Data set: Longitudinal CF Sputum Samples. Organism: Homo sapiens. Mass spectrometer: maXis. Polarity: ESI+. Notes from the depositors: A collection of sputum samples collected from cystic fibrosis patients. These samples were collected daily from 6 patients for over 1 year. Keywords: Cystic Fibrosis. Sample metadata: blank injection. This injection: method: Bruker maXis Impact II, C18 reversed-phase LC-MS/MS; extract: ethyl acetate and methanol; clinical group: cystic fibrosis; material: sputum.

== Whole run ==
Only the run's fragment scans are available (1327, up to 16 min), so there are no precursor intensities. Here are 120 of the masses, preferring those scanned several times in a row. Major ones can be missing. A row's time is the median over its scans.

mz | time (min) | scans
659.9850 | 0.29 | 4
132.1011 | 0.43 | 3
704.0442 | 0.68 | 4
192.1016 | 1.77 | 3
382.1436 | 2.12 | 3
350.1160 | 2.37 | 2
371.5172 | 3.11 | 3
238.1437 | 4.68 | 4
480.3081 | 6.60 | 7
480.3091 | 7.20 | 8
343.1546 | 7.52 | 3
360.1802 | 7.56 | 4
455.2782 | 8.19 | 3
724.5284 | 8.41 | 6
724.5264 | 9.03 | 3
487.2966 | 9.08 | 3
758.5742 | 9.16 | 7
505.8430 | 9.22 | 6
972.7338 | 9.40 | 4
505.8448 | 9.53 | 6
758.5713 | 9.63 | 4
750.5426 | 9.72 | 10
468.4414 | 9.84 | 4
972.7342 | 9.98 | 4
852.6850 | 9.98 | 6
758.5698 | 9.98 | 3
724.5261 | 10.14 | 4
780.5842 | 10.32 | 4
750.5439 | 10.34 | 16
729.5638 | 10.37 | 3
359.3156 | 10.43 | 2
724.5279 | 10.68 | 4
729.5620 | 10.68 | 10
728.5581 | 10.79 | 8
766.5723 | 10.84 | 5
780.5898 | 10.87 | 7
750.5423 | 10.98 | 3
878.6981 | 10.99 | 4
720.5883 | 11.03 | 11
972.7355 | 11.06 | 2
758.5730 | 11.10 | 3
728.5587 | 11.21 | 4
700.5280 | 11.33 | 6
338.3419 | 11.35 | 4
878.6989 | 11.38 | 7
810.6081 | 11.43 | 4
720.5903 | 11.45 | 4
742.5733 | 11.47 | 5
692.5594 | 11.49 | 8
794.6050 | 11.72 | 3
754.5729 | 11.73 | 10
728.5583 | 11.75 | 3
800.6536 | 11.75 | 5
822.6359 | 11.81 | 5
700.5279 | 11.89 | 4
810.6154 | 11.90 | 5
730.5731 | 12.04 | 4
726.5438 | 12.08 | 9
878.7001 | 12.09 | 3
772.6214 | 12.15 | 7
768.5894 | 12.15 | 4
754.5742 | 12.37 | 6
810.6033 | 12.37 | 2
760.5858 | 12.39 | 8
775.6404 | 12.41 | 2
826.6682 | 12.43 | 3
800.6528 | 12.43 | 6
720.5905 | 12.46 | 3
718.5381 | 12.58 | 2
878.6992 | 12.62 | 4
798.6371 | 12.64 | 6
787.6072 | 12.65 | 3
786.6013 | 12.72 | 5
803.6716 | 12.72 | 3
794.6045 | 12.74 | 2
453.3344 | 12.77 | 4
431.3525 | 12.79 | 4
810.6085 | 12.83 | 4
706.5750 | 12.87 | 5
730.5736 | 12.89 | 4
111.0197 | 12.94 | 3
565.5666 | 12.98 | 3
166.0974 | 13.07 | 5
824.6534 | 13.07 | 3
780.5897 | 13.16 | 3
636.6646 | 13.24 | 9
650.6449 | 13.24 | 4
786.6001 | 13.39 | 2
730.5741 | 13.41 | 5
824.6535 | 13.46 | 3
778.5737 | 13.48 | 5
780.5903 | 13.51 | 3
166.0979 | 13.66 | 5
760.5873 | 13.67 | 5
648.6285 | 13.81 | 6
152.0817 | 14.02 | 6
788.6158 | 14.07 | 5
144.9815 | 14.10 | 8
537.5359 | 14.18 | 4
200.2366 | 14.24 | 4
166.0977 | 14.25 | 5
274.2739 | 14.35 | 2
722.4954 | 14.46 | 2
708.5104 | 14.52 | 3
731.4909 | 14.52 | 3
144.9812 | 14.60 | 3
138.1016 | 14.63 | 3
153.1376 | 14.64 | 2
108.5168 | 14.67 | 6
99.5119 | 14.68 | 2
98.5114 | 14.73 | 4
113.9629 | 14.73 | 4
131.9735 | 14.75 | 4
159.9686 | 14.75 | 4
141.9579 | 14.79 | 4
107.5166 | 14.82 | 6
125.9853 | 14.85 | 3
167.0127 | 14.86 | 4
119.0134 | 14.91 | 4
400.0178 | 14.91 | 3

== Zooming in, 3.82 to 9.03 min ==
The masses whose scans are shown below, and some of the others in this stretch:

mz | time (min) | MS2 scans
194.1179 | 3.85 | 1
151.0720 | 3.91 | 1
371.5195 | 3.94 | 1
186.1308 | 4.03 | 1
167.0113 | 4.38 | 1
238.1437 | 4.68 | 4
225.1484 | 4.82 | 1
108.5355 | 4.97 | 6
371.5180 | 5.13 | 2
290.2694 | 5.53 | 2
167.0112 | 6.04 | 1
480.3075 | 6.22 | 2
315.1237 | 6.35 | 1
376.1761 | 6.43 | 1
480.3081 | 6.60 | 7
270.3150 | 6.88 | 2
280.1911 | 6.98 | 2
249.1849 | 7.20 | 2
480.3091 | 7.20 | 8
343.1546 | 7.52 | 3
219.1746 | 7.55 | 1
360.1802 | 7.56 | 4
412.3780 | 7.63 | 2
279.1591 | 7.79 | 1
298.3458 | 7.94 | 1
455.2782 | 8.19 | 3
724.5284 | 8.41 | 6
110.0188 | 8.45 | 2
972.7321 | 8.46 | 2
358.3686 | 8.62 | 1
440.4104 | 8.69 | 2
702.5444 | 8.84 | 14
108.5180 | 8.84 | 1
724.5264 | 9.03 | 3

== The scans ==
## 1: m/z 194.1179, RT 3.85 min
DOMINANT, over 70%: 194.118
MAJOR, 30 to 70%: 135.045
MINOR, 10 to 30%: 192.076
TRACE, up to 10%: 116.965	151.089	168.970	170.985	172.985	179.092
Tentative composition C11H16NO2+.

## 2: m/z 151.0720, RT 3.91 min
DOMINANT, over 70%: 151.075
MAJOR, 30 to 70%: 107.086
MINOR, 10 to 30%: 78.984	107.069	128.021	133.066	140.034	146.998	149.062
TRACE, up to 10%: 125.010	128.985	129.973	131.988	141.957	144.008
No confident formula. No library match.

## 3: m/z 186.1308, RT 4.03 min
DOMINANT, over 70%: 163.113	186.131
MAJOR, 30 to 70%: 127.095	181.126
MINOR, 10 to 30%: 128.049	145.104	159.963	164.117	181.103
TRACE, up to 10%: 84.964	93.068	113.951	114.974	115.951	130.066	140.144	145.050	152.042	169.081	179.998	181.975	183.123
No confident formula. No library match.

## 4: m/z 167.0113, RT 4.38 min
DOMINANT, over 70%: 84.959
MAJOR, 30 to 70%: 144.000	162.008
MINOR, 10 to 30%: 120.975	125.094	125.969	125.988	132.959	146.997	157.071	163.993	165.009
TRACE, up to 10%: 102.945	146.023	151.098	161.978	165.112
Likely inorganic or metal-containing ion. Estimated probability 0.80.

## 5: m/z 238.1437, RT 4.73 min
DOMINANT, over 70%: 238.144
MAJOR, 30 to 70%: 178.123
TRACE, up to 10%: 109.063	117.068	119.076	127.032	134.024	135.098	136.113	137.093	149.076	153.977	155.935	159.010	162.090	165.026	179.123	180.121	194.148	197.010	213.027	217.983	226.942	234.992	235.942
Likely formula C13H19NO3 ([M+H]+, ion C13H20NO3+). This scan alone may not settle the call. Estimated probability 0.82.
Peak formulas, by exact mass:
  238.144 C13H20NO3+ precursor
  178.123 C11H16NO+ loss of C2H4O2
  136.113 C9H14N+ loss of C4H6O3

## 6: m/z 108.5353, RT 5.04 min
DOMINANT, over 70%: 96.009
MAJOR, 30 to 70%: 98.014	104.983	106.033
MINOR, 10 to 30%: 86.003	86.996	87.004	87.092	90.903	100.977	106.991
No confident formula. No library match.

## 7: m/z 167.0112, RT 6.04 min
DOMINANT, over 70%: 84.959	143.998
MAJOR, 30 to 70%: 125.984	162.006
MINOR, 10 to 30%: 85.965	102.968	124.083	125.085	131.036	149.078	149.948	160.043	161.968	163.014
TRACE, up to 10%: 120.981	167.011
Likely inorganic or metal-containing ion. Estimated probability 0.80.

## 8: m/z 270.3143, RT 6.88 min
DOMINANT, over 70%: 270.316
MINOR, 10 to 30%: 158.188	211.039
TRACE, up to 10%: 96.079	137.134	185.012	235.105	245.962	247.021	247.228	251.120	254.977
Tentative composition C18H40N+.

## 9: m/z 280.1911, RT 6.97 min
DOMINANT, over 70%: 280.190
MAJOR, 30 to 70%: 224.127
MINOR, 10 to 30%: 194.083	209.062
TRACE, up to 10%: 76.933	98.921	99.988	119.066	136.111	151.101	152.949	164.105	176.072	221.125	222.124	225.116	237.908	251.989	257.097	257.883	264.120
The ion is C16H26NO3+. This scan alone may not settle the call.

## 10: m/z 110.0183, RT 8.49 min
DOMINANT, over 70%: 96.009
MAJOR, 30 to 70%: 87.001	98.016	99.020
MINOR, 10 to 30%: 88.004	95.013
Likely inorganic or metal-containing ion. This scan alone may not settle the call. Estimated probability 0.79.

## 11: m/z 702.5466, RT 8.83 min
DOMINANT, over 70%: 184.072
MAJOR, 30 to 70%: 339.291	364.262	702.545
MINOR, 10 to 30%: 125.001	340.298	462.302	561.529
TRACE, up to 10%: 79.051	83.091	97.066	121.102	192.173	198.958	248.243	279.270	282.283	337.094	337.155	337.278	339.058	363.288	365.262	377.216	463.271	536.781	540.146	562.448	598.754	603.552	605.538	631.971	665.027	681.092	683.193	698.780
Tentative composition C39H77NO7P+. This scan alone may not settle the call. Estimated probability 0.74.
Peak formulas, by exact mass:
  702.545 C39H77NO7P+ precursor
  363.288 C23H39O3+
  340.298 C24H38N+
  337.155 C18H26O4P+
  279.270 C19H35O+
  192.173 C13H22N+
  121.102 C9H13+

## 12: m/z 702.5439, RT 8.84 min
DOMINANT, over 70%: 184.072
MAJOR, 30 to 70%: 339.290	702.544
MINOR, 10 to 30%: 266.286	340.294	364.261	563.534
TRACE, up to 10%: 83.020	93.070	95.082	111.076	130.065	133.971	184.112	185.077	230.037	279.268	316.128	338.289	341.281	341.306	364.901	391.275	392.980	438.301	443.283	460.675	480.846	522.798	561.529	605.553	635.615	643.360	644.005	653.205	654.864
Tentative composition C39H77NO7P+. Estimated probability 0.58.
Peak formulas, by exact mass:
  702.544 C39H77NO7P+ precursor
  605.553 C39H73O4+ loss of H4NO3P
  438.301 C21H45NO6P+
  341.306 C21H41O3+
  341.281 C24H37O+
  339.290 C21H39O3+
  316.128 C14H23NO5P+
  279.268 C19H35O+
  184.112 C13H14N+
  93.070 C7H9+

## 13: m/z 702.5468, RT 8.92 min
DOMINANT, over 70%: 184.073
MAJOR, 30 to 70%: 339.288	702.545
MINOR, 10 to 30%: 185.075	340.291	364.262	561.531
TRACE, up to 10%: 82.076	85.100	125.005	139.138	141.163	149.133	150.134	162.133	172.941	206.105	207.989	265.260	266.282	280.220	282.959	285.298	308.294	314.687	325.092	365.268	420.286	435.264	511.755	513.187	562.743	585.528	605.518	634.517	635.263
Tentative composition C39H77NO7P+. This scan alone may not settle the call. Estimated probability 0.73.
Peak formulas, by exact mass:
  702.545 C39H77NO7P+ precursor
  634.517 C35H73NO6P+ loss of C4H4O
  561.531 C34H74O3P+ loss of C5H3NO4
  420.286 C21H43NO5P+
  339.288 C21H39O3+
  308.294 C20H38NO+
  266.282 C18H36N+
  149.133 C11H17+
  141.163 C10H21+
  85.100 C6H13+

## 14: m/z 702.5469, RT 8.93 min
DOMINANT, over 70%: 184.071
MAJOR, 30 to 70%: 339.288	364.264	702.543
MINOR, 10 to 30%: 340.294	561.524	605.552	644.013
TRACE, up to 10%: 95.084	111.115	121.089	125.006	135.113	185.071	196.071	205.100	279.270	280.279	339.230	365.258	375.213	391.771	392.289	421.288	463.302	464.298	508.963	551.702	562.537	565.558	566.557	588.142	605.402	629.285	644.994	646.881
Tentative composition C39H77NO7P+. This scan alone may not settle the call. Estimated probability 0.72.
Peak formulas, by exact mass:
  702.543 C39H77NO7P+ precursor
  605.552 C39H73O4+ loss of H4NO3P
  565.558 C37H73O3+ loss of C2H4NO4P
  561.524 C37H69O3+ loss of C2H8NO4P
  392.289 C20H43NO4P+
  364.264 C25H34NO+
  339.288 C21H39O3+
  196.071 C6H15NO4P+
  95.084 C7H11+

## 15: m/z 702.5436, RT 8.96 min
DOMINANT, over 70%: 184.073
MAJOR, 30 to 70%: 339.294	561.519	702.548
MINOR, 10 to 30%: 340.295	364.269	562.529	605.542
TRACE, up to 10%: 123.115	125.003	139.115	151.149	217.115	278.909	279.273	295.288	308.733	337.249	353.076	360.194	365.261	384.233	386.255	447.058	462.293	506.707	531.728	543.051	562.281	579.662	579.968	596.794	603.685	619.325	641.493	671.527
Tentative composition C39H77NO7P+. Estimated probability 0.65. Class: Glycerophospholipids.
Peak formulas, by exact mass:
  702.548 C39H77NO7P+ precursor
  641.493 C37H70O6P+ loss of C2H7NO
  562.529 C33H73NO3P+ loss of C6H4O4
  561.519 C37H69O3+ loss of C2H8NO4P
  462.293 C23H45NO6P+
  151.149 C11H19+
  123.115 C9H15+

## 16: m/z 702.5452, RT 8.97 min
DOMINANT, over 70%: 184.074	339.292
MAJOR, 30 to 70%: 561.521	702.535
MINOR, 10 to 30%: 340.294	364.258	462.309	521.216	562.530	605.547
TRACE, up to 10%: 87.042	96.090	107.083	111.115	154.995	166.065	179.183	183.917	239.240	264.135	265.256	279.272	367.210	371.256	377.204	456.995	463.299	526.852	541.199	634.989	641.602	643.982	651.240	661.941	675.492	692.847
Tentative composition C39H77NO7P+. Estimated probability 0.62.
Peak formulas, by exact mass:
  702.535 C39H77NO7P+ precursor
  605.547 C39H73O4+ loss of H4NO3P
  562.530 C33H73NO3P+ loss of C6H4O4
  561.521 C37H69O3+ loss of C2H8NO4P
  364.258 C18H39NO4P+
  264.135 C11H23NO4P+
  166.065 C12H8N+
  111.115 C8H15+

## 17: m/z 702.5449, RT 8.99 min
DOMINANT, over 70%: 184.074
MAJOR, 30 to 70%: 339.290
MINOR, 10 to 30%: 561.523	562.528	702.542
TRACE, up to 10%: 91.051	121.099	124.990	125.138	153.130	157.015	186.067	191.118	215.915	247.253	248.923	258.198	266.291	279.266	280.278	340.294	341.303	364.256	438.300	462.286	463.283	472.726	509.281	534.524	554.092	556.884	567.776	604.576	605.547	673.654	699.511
Tentative composition C39H77NO7P+. Estimated probability 0.58.
Peak formulas, by exact mass:
  702.542 C39H77NO7P+ precursor
  605.547 C39H73O4+ loss of H4NO3P
  562.528 C33H73NO3P+ loss of C6H4O4
  561.523 C37H69O3+ loss of C2H8NO4P
  534.524 C35H68NO2+ loss of C4H9O5P
  463.283 C23H44O7P+
  438.300 C21H45NO6P+
  341.303 C21H41O3+
  339.290 C21H39O3+
  279.266 C19H35O+

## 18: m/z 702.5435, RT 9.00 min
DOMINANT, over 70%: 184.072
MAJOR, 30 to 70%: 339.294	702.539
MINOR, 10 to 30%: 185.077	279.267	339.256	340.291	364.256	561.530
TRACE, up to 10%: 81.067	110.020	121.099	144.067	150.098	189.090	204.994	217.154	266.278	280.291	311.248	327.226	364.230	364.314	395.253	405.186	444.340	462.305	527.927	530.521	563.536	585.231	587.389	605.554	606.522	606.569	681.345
Tentative composition C39H77NO7P+. Estimated probability 0.58. Class: Glycerophospholipids.
Peak formulas, by exact mass:
  702.539 C39H77NO7P+ precursor
  606.522 C34H73NO5P+ loss of C5H4O2
  605.554 C39H73O4+ loss of H4NO3P
  563.536 C37H71O3+ loss of C2H6NO4P
  395.253 C19H40O6P+
  327.226 C15H36O5P+
  279.267 C19H35O+
  144.067 C6H10NO3+

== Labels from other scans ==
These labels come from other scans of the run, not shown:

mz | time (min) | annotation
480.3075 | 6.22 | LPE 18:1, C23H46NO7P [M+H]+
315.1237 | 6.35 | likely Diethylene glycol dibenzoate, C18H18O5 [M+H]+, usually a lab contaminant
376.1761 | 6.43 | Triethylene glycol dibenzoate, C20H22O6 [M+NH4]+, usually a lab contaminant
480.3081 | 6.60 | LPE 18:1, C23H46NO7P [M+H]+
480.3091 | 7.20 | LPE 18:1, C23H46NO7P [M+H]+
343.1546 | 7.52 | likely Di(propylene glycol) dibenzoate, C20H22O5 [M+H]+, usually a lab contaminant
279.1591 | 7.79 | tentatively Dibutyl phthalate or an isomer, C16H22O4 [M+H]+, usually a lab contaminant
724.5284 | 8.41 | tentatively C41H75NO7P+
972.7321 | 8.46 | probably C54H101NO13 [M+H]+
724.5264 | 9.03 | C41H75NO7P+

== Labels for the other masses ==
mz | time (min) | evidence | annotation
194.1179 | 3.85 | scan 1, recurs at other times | tentatively C11H16NO2+ (perhaps background, or a peak's tail)
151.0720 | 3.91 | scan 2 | unlabelled
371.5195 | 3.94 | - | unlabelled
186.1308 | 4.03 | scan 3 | unlabelled
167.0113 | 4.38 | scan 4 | probably an inorganic or metal-containing ion
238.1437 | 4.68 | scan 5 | probably C13H19NO3 [M+H]+
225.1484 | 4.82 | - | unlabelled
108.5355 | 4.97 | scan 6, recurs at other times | unlabelled (perhaps background, or a peak's tail)
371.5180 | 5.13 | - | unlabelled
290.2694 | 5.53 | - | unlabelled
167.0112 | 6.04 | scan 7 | probably an inorganic or metal-containing ion
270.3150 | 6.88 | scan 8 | tentatively C18H40N+
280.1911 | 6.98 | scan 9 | probably C16H26NO3+
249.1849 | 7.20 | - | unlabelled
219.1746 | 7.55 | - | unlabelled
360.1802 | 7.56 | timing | probably [M+NH4]+ of the molecule that gives 343.1546 (likely Di(propylene glycol) dibenzoate), usually a lab contaminant
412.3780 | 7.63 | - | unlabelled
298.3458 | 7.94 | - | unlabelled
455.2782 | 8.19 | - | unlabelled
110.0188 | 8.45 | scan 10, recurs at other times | probably an inorganic or metal-containing ion (perhaps background, or a peak's tail)
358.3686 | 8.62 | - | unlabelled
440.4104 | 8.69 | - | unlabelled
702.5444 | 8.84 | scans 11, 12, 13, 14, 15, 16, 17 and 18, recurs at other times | tentatively C39H77NO7P+ (perhaps background, or a peak's tail)
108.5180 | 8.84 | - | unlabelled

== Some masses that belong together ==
- At 7.52 min, 2 masses probably come from one molecule, likely Di(propylene glycol) dibenzoate (C20H22O5), usually a lab contaminant: 343.1546 [M+H]+ and 360.1802 [M+NH4]+.